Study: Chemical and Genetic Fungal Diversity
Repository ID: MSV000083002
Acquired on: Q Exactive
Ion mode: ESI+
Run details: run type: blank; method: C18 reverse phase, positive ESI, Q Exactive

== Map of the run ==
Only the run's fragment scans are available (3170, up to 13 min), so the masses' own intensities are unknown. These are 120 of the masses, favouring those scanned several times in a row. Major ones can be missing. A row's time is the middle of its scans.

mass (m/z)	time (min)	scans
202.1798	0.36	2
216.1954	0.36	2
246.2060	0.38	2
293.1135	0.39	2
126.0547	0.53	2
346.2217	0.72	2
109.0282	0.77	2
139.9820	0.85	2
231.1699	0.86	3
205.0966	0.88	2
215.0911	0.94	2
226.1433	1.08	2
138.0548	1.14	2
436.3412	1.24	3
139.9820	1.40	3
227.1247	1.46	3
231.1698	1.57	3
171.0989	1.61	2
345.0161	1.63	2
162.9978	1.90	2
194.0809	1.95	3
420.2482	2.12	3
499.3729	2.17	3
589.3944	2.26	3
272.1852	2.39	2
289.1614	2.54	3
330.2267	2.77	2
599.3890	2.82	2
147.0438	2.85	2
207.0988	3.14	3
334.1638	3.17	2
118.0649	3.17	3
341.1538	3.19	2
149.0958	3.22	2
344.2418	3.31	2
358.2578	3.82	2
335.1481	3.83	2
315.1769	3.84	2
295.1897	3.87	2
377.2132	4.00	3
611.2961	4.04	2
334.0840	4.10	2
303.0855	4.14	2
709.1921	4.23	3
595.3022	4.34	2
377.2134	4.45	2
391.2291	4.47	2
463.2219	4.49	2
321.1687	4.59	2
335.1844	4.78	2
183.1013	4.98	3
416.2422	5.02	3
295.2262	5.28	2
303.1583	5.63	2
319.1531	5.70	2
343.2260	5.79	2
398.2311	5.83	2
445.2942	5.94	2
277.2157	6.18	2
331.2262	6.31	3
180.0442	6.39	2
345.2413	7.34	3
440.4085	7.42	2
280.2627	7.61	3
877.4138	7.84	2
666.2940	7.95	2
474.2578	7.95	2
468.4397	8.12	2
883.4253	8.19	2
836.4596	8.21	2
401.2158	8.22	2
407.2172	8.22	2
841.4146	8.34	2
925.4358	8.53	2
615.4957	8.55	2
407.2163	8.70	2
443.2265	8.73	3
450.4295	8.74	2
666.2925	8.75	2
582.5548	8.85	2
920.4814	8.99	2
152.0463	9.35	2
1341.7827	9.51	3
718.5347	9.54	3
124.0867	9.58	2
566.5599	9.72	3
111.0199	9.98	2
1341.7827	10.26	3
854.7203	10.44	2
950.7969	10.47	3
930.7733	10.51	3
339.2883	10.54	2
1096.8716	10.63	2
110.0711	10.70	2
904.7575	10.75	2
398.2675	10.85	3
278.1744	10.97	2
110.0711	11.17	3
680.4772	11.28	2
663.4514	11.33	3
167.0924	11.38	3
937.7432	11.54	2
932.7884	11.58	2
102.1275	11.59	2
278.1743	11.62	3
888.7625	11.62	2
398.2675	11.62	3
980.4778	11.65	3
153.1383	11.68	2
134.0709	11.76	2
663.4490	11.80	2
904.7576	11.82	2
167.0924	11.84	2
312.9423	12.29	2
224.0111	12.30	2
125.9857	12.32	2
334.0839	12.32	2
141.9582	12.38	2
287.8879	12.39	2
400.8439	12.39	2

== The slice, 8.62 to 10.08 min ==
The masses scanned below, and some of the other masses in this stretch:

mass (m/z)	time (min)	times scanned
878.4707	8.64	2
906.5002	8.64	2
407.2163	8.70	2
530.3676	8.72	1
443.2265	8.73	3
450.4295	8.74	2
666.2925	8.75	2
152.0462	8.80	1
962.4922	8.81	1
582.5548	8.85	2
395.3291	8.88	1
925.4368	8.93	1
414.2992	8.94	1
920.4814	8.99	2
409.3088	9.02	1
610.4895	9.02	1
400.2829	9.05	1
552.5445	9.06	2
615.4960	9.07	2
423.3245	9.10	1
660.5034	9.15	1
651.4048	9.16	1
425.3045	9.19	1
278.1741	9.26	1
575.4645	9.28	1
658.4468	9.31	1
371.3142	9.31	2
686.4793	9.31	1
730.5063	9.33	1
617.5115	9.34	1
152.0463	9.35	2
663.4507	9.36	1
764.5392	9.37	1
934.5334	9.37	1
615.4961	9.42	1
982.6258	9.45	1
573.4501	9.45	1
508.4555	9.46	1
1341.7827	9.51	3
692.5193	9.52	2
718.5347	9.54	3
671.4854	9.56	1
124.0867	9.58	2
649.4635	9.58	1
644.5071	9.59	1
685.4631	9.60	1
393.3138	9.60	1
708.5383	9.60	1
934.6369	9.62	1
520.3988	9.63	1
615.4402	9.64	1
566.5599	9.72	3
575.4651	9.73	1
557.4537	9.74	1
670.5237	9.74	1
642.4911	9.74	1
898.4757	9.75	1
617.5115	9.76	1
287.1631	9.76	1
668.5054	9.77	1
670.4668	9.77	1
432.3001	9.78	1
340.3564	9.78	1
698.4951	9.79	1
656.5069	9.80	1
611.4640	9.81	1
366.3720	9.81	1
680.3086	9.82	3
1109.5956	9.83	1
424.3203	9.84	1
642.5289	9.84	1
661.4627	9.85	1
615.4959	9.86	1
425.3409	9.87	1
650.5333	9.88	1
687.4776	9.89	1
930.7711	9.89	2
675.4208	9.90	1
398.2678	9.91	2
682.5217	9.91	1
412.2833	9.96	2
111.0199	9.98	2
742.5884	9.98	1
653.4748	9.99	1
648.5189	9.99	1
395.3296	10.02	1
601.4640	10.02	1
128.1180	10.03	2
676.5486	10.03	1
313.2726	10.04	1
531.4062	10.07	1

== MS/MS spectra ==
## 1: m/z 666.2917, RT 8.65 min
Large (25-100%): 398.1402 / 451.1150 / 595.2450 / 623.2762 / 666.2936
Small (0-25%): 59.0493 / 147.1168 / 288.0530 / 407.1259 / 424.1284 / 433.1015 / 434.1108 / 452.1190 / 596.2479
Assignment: Low-mass fragments fit 147.1168 C11H15+, 59.0493 C3H7O+.

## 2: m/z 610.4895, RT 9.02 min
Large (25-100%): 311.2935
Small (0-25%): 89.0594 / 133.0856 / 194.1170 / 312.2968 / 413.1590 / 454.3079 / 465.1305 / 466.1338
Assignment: Likely formula C32H64O9 ([M+NH4]+, ion C32H68NO9+).
Chance of each structure for C32H64O9 [M+NH4]+:
  CCCCCCCCCCCCCCCCCC(=O)OCCOCCOCCOCCOCCOCCOCCO: 0.49
  none of these: 0.51
Annotated peaks:
  311.2935 = C20H39O2+
  194.1170 = C11H16NO2+

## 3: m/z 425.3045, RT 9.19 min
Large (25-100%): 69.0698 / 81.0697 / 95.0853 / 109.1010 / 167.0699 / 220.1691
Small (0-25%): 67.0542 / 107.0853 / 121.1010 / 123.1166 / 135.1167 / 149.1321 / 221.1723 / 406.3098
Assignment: Low-mass fragments fit 149.1321 C11H17+, 135.1167 C10H15+, 123.1166 C9H15+, 121.1010 C9H13+, 109.1010 C8H13+, 107.0853 C8H11+, 95.0853 C7H11+, 81.0697 C6H9+, 69.0698 C5H9+, 67.0542 C5H7+.

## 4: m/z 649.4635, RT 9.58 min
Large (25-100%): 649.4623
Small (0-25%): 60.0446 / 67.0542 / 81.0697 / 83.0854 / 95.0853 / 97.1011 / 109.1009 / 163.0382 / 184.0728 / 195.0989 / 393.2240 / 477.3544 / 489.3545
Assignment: Likely formula C36H66O8 ([M+Na]+, ion C36H66NaO8+).
Annotated peaks:
  649.4623 = C36H66NaO8+ precursor
  489.3545 = C28H50NaO5+ (C8H16O3 lost)
  477.3544 = C27H50NaO5+ (C9H16O3 lost)
  393.2240 = C20H34NaO6+
  195.0989 = C9H16NaO3+
  163.0382 = C9H7O3+
  109.1009 = C8H13+
  97.1011 = C7H13+
  95.0853 = C7H11+
  83.0854 = C6H11+
  81.0697 = C6H9+
  67.0542 = C5H7+

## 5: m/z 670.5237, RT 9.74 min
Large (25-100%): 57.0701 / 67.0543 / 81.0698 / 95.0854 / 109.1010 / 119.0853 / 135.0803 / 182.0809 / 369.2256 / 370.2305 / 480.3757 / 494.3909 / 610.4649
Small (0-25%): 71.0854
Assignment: Best ion formula, uncertain: C38H72NO8+. Another ion of the same compound would help confirm this.
Annotated peaks:
  610.4649 = C35H64NO7+ (C3H8O lost)
  369.2256 = C20H33O6+
  182.0809 = C9H12NO3+
  135.0803 = C9H11O+
  119.0853 = C9H11+
  109.1010 = C8H13+
  95.0854 = C7H11+
  81.0698 = C6H9+
  71.0854 = C5H11+
  67.0543 = C5H7+
  57.0701 = C4H9+

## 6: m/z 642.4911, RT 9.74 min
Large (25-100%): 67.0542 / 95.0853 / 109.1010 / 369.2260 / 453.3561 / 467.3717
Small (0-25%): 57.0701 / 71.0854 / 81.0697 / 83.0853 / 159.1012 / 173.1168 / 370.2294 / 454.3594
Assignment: Likely formula C36H64O8 ([M+NH4]+, ion C36H68NO8+).
Annotated peaks:
  467.3717 = C28H51O5+ (C8H17NO3 lost)
  453.3561 = C27H49O5+ (C9H19NO3 lost)
  369.2260 = C20H33O6+
  173.1168 = C9H17O3+
  159.1012 = C8H15O3+
  109.1010 = C8H13+
  95.0853 = C7H11+
  83.0853 = C6H11+
  81.0697 = C6H9+
  71.0854 = C5H11+
  67.0542 = C5H7+
  57.0701 = C4H9+

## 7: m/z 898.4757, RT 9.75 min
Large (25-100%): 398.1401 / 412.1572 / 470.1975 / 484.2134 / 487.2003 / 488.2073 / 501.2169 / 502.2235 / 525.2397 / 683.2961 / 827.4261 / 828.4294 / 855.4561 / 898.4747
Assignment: No confident match or formula.

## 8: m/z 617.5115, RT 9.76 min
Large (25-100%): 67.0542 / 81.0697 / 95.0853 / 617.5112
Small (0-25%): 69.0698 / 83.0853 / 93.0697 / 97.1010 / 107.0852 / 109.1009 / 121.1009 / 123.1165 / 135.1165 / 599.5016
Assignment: Best ion formula, uncertain: C39H69O5+.
Annotated peaks:
  617.5112 = C39H69O5+ precursor
  599.5016 = C39H67O4+ (H2O lost)
  135.1165 = C10H15+
  123.1165 = C9H15+
  121.1009 = C9H13+
  109.1009 = C8H13+
  107.0852 = C8H11+
  97.1010 = C7H13+
  95.0853 = C7H11+
  93.0697 = C7H9+
  83.0853 = C6H11+
  81.0697 = C6H9+
  69.0698 = C5H9+
  67.0542 = C5H7+

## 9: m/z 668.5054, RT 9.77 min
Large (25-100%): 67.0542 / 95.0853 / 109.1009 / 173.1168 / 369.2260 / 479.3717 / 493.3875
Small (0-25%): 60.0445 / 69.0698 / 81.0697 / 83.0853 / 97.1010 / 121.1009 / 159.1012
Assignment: Best ion formula, uncertain: C38H70NO8+.
Annotated peaks:
  493.3875 = C30H53O5+ (C8H17NO3 lost)
  479.3717 = C29H51O5+ (C9H19NO3 lost)
  369.2260 = C20H33O6+
  173.1168 = C9H17O3+
  159.1012 = C8H15O3+
  121.1009 = C9H13+
  109.1009 = C8H13+
  97.1010 = C7H13+
  95.0853 = C7H11+
  83.0853 = C6H11+
  81.0697 = C6H9+
  69.0698 = C5H9+
  67.0542 = C5H7+

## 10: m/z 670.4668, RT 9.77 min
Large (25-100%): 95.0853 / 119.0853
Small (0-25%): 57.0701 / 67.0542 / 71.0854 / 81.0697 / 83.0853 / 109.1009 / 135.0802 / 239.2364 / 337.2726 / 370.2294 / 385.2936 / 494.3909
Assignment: Likely formula C40H60O7 ([M+NH4]+, ion C40H64NO7+). A better scan would help confirm this.
Annotated peaks:
  494.3909 = C37H50+•
  385.2936 = C22H41O5+
  337.2726 = C21H37O3+
  239.2364 = C16H31O+
  135.0802 = C9H11O+
  119.0853 = C9H11+
  109.1009 = C8H13+
  95.0853 = C7H11+
  83.0853 = C6H11+
  81.0697 = C6H9+
  71.0854 = C5H11+
  67.0542 = C5H7+
  57.0701 = C4H9+

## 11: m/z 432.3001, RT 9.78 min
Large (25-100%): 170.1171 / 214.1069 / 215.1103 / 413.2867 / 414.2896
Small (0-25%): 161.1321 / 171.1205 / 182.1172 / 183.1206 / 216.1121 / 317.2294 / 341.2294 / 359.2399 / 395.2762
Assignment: Low-mass fragments fit 170.1171 C9H16NO2+, 161.1321 C12H17+.

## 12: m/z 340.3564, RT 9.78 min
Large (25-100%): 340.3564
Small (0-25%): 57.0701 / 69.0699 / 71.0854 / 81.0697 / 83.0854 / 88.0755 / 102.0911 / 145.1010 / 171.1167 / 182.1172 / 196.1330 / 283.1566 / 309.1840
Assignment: [M+H]+ of C22H45NO; a weak lead is Docosanamide, CCCCCCCCCCCCCCCCCCCCCC(N)=O or something close to it. Class: Fatty Acyls.
Chance of each structure for C22H45NO [M+H]+:
  Docosanamide, CCCCCCCCCCCCCCCCCCCCCC(N)=O: 0.39
  none of these: 0.61
Annotated peaks:
  340.3564 = C22H46NO+ precursor
  102.0911 = C5H12NO+
  88.0755 = C4H10NO+
  83.0854 = C6H11+
  81.0697 = C6H9+
  71.0854 = C5H11+
  69.0699 = C5H9+
  57.0701 = C4H9+

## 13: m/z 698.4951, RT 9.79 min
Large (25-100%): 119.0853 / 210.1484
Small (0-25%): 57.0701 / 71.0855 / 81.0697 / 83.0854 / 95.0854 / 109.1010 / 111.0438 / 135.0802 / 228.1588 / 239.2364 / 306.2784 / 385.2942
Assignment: Tentative formulas, best first: C35H73NO10P+ 0.28. Low-mass fragments fit 135.0802 C9H11O+, 119.0853 C9H11+, 111.0438 C6H7O2+, 109.1010 C8H13+, 95.0854 C7H11+, 83.0854 C6H11+, 81.0697 C6H9+, 71.0855 C5H11+, 57.0701 C4H9+.

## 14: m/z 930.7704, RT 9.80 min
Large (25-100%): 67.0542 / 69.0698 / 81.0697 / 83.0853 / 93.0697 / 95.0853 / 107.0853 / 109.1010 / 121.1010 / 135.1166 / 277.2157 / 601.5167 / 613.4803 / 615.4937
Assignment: Likely formula C57H100O8 ([M+NH4]+, ion C57H104NO8+).
Annotated peaks:
  613.4803 = C39H65O5+
  601.5167 = C39H69O4+
  277.2157 = C18H29O2+
  135.1166 = C10H15+
  121.1010 = C9H13+
  109.1010 = C8H13+
  107.0853 = C8H11+
  95.0853 = C7H11+
  93.0697 = C7H9+
  83.0853 = C6H11+
  81.0697 = C6H9+
  69.0698 = C5H9+
  67.0542 = C5H7+

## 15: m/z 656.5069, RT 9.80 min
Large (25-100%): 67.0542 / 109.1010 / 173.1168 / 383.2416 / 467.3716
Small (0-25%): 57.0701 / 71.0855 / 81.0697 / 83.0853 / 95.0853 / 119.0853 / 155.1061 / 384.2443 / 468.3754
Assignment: Likely formula C37H66O8 ([M+NH4]+, ion C37H70NO8+). Class: Glycerolipids.
Annotated peaks:
  467.3716 = C28H51O5+ (C9H19NO3 lost)
  383.2416 = C21H35O6+
  173.1168 = C9H17O3+
  155.1061 = C9H15O2+
  119.0853 = C9H11+
  109.1010 = C8H13+
  95.0853 = C7H11+
  83.0853 = C6H11+
  81.0697 = C6H9+
  71.0855 = C5H11+
  67.0542 = C5H7+
  57.0701 = C4H9+

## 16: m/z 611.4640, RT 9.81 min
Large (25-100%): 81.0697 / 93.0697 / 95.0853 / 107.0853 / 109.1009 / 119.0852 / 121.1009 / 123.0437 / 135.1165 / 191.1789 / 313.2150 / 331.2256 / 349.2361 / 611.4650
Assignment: Best ion formula, uncertain: C39H63O5+. Another ion of the same compound would help confirm this.
Annotated peaks:
  611.4650 = C39H63O5+ precursor
  349.2361 = C21H33O4+
  331.2256 = C21H31O3+
  313.2150 = C21H29O2+
  191.1789 = C14H23+
  135.1165 = C10H15+
  123.0437 = C7H7O2+
  121.1009 = C9H13+
  119.0852 = C9H11+
  109.1009 = C8H13+
  107.0853 = C8H11+
  95.0853 = C7H11+
  93.0697 = C7H9+
  81.0697 = C6H9+

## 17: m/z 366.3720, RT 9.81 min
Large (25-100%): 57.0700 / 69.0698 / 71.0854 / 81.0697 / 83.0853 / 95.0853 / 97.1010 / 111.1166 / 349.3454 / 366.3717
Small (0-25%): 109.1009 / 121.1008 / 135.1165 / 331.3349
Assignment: Likely formula C24H47NO ([M+H]+, ion C24H48NO+).
Annotated peaks:
  366.3717 = C24H48NO+ precursor
  349.3454 = C24H45O+ (NH3 lost)
  331.3349 = C24H43+ (H2O + NH3 lost)
  135.1165 = C10H15+
  121.1008 = C9H13+
  111.1166 = C8H15+
  109.1009 = C8H13+
  97.1010 = C7H13+
  95.0853 = C7H11+
  83.0853 = C6H11+
  81.0697 = C6H9+
  71.0854 = C5H11+
  69.0698 = C5H9+
  57.0700 = C4H9+

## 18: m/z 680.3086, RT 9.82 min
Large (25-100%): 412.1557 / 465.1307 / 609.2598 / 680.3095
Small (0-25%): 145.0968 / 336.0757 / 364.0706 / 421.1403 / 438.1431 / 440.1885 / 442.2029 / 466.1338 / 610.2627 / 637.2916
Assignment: Low-mass fragments fit 145.0968 C6H13N2O2+.

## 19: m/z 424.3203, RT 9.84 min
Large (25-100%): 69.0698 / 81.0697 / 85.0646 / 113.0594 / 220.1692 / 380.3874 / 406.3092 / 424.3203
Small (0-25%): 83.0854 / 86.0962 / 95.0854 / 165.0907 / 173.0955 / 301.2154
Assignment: Likely formula C28H41NO2 ([M+H]+, ion C28H42NO2+).
Chance of each structure for C28H41NO2 [M+H]+:
  CC1=CC2C3C(C=CC4C(C)CC(C)CC43C)C(=O)C23C(=O)NC(CC(C)C)C3C1C (in silico): 0.16
  none of these: 0.84
Annotated peaks:
  424.3203 = C28H42NO2+ precursor
  406.3092 = C28H40NO+ (H2O lost)
  301.2154 = C20H29O2+ (C8H13N lost)
  220.1692 = C14H22NO+
  173.0955 = C12H13O+
  165.0907 = C10H13O2+
  113.0594 = C6H9O2+
  95.0854 = C7H11+
  86.0962 = C5H12N+
  85.0646 = C5H9O+
  83.0854 = C6H11+
  81.0697 = C6H9+
  69.0698 = C5H9+

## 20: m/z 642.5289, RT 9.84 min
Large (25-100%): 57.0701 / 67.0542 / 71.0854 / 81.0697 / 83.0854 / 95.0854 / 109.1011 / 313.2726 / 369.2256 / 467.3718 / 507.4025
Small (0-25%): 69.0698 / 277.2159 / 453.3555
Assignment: Best ion formula, uncertain: C37H72NO7+.
Annotated peaks:
  467.3718 = C28H51O5+ (C9H21NO2 lost)
  453.3555 = C27H49O5+ (C10H23NO2 lost)
  313.2726 = C19H37O3+
  277.2159 = C18H29O2+
  109.1011 = C8H13+
  95.0854 = C7H11+
  83.0854 = C6H11+
  81.0697 = C6H9+
  71.0854 = C5H11+
  69.0698 = C5H9+
  67.0542 = C5H7+
  57.0701 = C4H9+

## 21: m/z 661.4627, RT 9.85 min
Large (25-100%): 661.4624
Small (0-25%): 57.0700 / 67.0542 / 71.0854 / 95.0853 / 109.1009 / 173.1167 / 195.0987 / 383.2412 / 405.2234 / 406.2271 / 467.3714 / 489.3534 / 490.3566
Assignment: Appears at about the same time as scan 15, and the two masses fit one molecule, C37H66O8, as [M+NH4]+ there and [M+Na]+ here. So this ion is probably C37H66NaO8+.
Annotated peaks:
  661.4624 = C37H66NaO8+ precursor
  489.3534 = C28H50NaO5+ (C9H16O3 lost)
  405.2234 = C21H34NaO6+
  383.2412 = C21H35O6+
  195.0987 = C9H16NaO3+
  173.1167 = C9H17O3+
  109.1009 = C8H13+
  95.0853 = C7H11+
  71.0854 = C5H11+
  67.0542 = C5H7+
  57.0700 = C4H9+

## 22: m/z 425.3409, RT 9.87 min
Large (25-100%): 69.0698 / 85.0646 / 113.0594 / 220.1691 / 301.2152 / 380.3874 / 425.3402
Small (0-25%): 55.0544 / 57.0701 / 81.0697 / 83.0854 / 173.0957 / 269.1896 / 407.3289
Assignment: Likely formula C29H44O2 ([M+H]+, ion C29H45O2+). Class: Steroids and steroid derivatives.
Annotated peaks:
  425.3402 = C29H45O2+ precursor
  407.3289 = C29H43O+ (H2O lost)
  301.2152 = C20H29O2+ (C9H16 lost)
  269.1896 = C19H25O+ (C10H20O lost)
  173.0957 = C12H13O+
  113.0594 = C6H9O2+
  85.0646 = C5H9O+
  83.0854 = C6H11+
  81.0697 = C6H9+
  69.0698 = C5H9+
  57.0701 = C4H9+
  55.0544 = C4H7+

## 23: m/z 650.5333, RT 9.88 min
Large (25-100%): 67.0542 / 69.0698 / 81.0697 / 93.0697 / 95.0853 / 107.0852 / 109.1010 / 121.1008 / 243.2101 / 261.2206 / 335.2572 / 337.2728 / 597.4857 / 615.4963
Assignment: Best ion formula, uncertain: C39H72NO6+.
Annotated peaks:
  615.4963 = C39H67O5+ (H2O + NH3 lost)
  597.4857 = C39H65O4+ (2 H2O + NH3 lost)
  337.2728 = C21H37O3+
  335.2572 = C21H35O3+
  261.2206 = C18H29O+
  243.2101 = C18H27+
  121.1008 = C9H13+
  109.1010 = C8H13+
  107.0852 = C8H11+
  95.0853 = C7H11+
  93.0697 = C7H9+
  81.0697 = C6H9+
  69.0698 = C5H9+
  67.0542 = C5H7+

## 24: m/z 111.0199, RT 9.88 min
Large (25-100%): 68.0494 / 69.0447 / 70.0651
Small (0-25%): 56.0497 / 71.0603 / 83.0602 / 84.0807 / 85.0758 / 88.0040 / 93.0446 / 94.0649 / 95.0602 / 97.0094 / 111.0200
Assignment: Unassigned.

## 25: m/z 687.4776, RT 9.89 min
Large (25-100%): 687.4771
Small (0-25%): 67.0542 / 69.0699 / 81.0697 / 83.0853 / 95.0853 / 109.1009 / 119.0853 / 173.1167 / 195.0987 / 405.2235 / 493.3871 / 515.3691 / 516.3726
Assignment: Best ion formula, uncertain: C39H68NaO8+.
Annotated peaks:
  687.4771 = C39H68NaO8+ precursor
  515.3691 = C30H52NaO5+ (C9H16O3 lost)
  405.2235 = C21H34NaO6+
  195.0987 = C9H16NaO3+
  173.1167 = C9H17O3+
  119.0853 = C9H11+
  109.1009 = C8H13+
  95.0853 = C7H11+
  83.0853 = C6H11+
  81.0697 = C6H9+
  69.0699 = C5H9+
  67.0542 = C5H7+

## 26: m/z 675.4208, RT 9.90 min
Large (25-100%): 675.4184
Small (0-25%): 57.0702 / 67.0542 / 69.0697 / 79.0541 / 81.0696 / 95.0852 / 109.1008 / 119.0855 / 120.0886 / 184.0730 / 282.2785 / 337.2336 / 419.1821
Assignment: Low-mass fragments fit 119.0855 C9H11+, 109.1008 C8H13+, 95.0852 C7H11+, 81.0696 C6H9+, 79.0541 C6H7+, 69.0697 C5H9+, 67.0542 C5H7+, 57.0702 C4H9+.

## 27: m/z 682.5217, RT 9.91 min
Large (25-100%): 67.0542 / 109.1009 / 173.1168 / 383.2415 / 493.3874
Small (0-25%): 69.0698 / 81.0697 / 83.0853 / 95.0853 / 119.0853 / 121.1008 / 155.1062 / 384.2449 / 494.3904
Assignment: Best ion formula, uncertain: C39H72NO8+.
Annotated peaks:
  493.3874 = C30H53O5+ (C9H19NO3 lost)
  383.2415 = C21H35O6+
  173.1168 = C9H17O3+
  155.1062 = C9H15O2+
  121.1008 = C9H13+
  119.0853 = C9H11+
  109.1009 = C8H13+
  95.0853 = C7H11+
  83.0853 = C6H11+
  81.0697 = C6H9+
  69.0698 = C5H9+
  67.0542 = C5H7+

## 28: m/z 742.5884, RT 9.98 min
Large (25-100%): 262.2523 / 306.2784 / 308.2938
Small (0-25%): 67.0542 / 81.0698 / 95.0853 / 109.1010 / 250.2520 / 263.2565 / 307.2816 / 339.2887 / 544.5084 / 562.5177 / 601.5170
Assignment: Tentative formulas, best first: C46H81NO4P+ 0.14. Low-mass fragments fit 109.1010 C8H13+, 95.0853 C7H11+, 81.0698 C6H9+, 67.0542 C5H7+.

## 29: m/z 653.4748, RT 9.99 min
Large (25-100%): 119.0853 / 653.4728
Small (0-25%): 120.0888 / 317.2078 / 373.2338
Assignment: Likely formula C39H66O6 ([M+Na]+, ion C39H66NaO6+).
Annotated peaks:
  653.4728 = C39H66NaO6+ precursor
  373.2338 = C21H34NaO4+
  317.2078 = C18H30NaO3+
  119.0853 = C9H11+

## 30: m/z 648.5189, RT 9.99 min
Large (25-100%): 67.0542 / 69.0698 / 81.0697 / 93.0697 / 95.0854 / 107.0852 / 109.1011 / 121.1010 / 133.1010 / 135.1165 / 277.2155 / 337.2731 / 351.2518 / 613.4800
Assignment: Comes out with scan 29, and together they fit one molecule, C39H66O6, as [M+Na]+ there and [M+NH4]+ here. That would make the ion C39H70NO6+.
Annotated peaks:
  613.4800 = C39H65O5+ (H2O + NH3 lost)
  351.2518 = C21H35O4+
  337.2731 = C21H37O3+
  277.2155 = C18H29O2+
  135.1165 = C10H15+
  133.1010 = C10H13+
  121.1010 = C9H13+
  109.1011 = C8H13+
  107.0852 = C8H11+
  95.0854 = C7H11+
  93.0697 = C7H9+
  81.0697 = C6H9+
  69.0698 = C5H9+
  67.0542 = C5H7+

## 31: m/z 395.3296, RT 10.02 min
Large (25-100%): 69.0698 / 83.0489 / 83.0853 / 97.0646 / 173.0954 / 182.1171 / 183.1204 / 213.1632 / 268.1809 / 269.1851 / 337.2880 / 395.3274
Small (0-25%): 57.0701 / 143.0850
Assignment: Low-mass fragments fit 143.0850 C11H11+, 97.0646 C6H9O+, 83.0853 C6H11+, 83.0489 C5H7O+, 69.0698 C5H9+, 57.0701 C4H9+.

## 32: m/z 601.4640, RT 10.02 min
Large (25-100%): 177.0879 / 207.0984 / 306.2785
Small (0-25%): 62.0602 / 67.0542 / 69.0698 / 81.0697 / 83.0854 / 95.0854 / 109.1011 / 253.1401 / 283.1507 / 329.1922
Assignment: Low-mass fragments fit 109.1011 C8H13+, 95.0854 C7H11+, 83.0854 C6H11+, 81.0697 C6H9+, 69.0698 C5H9+, 67.0542 C5H7+, 62.0602 C2H8NO+.

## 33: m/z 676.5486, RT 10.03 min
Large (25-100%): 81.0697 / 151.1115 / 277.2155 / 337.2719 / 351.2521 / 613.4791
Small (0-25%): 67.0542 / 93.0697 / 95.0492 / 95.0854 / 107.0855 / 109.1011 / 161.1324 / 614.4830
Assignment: Tentative formulas, best first: C41H74NO6+ 0.82. Under C41H74NO6+: peaks explained: 613.4791 C39H65O5+, 351.2521 C21H35O4+, 337.2719 C21H37O3+, 277.2155 C18H29O2+, 161.1324 C12H17+, 151.1115 C10H15O+, 109.1011 C8H13+, 107.0855 C8H11+, 95.0854 C7H11+, 95.0492 C6H7O+, 93.0697 C7H9+, 81.0697 C6H9+, 67.0542 C5H7+.

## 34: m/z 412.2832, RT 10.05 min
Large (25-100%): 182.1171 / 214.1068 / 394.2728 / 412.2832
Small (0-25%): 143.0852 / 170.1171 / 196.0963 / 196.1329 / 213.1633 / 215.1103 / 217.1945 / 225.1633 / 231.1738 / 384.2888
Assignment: The ion is C26H38NO3+. Class: Prenol lipids.
Annotated peaks:
  412.2832 = C26H38NO3+ precursor
  394.2728 = C26H36NO2+ (H2O lost)
  384.2888 = C25H38NO2+ (CO lost)
  231.1738 = C16H23O+ (C10H15NO2 lost)
  225.1633 = C17H21+ (C9H17NO3 lost)
  217.1945 = C16H25+ (C10H13NO3 lost)
  213.1633 = C16H21+ (C10H17NO3 lost)
  196.1329 = C11H18NO2+
  196.0963 = C10H14NO3+
  182.1171 = C10H16NO2+
  170.1171 = C9H16NO2+
  143.0852 = C11H11+

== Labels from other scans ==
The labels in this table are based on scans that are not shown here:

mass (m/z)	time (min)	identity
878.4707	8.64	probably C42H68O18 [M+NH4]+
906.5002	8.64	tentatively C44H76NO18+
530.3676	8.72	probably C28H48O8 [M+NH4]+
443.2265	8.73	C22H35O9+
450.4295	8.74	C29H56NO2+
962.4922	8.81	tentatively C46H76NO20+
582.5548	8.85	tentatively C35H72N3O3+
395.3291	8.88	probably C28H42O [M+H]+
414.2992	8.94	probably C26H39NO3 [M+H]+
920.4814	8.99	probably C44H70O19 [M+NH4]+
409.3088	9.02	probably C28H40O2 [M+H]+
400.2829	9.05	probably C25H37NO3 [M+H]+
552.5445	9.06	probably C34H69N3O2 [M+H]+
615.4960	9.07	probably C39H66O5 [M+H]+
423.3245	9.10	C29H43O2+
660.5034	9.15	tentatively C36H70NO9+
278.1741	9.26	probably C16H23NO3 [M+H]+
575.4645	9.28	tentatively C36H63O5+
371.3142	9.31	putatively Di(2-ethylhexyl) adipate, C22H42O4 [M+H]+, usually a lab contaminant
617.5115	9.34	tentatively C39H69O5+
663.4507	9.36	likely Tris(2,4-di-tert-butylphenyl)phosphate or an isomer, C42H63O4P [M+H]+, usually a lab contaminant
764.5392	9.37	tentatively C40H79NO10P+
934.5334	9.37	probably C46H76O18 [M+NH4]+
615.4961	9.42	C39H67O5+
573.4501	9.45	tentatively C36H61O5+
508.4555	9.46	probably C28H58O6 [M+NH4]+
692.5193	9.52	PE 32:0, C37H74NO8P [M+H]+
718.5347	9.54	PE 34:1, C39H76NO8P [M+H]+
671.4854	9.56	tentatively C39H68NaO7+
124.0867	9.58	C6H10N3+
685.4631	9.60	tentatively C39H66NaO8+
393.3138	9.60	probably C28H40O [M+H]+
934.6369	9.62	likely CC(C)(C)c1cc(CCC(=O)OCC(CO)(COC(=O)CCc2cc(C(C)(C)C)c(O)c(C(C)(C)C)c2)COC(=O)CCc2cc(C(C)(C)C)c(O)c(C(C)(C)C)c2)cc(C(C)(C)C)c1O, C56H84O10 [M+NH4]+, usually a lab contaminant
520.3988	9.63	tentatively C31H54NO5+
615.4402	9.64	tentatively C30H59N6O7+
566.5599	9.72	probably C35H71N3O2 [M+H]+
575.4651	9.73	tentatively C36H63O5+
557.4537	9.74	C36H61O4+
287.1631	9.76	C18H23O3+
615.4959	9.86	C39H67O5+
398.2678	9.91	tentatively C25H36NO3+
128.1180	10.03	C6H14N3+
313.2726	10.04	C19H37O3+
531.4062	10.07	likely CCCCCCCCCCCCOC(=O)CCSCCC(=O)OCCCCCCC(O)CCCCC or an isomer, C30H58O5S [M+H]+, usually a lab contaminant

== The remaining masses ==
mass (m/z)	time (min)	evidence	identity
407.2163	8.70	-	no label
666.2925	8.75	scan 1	no label
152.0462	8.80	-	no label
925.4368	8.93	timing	probably [M+Na]+ of the molecule that gives 920.4814 (C44H70O19)
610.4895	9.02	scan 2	probably C32H64O9 [M+NH4]+
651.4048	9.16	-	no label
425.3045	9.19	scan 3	no label
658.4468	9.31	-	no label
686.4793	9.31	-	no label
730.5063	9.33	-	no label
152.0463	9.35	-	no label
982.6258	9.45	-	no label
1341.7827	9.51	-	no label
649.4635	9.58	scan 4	probably C36H66O8 [M+Na]+
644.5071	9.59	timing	probably [M+NH4]+ of the molecule that gives 649.4635 (C36H66O8)
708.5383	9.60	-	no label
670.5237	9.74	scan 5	tentatively C38H72NO8+
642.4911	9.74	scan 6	probably C36H64O8 [M+NH4]+
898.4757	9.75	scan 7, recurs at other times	no label (perhaps background, or a peak's tail)
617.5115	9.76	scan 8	tentatively C39H69O5+
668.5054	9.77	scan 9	tentatively C38H70NO8+
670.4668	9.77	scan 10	probably C40H60O7 [M+NH4]+
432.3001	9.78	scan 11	no label
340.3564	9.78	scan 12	tentatively Docosanamide or an isomer, C22H45NO [M+H]+, usually a lab contaminant
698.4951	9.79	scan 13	no label
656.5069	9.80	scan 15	probably C37H66O8 [M+NH4]+
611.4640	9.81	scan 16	tentatively C39H63O5+
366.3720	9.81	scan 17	probably C24H47NO [M+H]+
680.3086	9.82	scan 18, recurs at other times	no label (perhaps background, or a peak's tail)
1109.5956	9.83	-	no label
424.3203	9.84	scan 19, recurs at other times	probably C28H41NO2 [M+H]+ (perhaps background, or a peak's tail)
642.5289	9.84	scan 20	tentatively C37H72NO7+
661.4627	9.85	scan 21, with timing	probably [M+Na]+ of the molecule that gives 656.5069 (C37H66O8)
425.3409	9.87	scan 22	probably C29H44O2 [M+H]+
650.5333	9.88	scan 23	tentatively C39H72NO6+
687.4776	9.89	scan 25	tentatively C39H68NaO8+
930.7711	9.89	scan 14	probably C57H100O8 [M+NH4]+
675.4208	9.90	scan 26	no label
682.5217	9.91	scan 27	tentatively C39H72NO8+
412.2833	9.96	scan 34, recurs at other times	C26H38NO3+ (perhaps background, or a peak's tail)
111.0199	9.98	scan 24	no label
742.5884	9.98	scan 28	no label
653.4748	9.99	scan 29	probably C39H66O6 [M+Na]+
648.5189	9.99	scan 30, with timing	probably [M+NH4]+ of the molecule that gives 653.4748 (C39H66O6)
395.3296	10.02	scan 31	no label
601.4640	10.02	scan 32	no label
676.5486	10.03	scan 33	no label

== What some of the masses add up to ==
- At 8.99 min, 2 masses probably come from one molecule, C44H70O19: 920.4814 [M+NH4]+ and 925.4368 [M+Na]+.
- At 9.58 min, 2 masses probably come from one molecule, C36H66O8: 649.4635 [M+Na]+ and 644.5071 [M+NH4]+.
- At 9.80 min, 2 masses probably come from one molecule, C37H66O8: 656.5069 [M+NH4]+ and 661.4627 [M+Na]+.
- At 9.99 min, 2 masses probably come from one molecule, C39H66O6: 653.4748 [M+Na]+ and 648.5189 [M+NH4]+.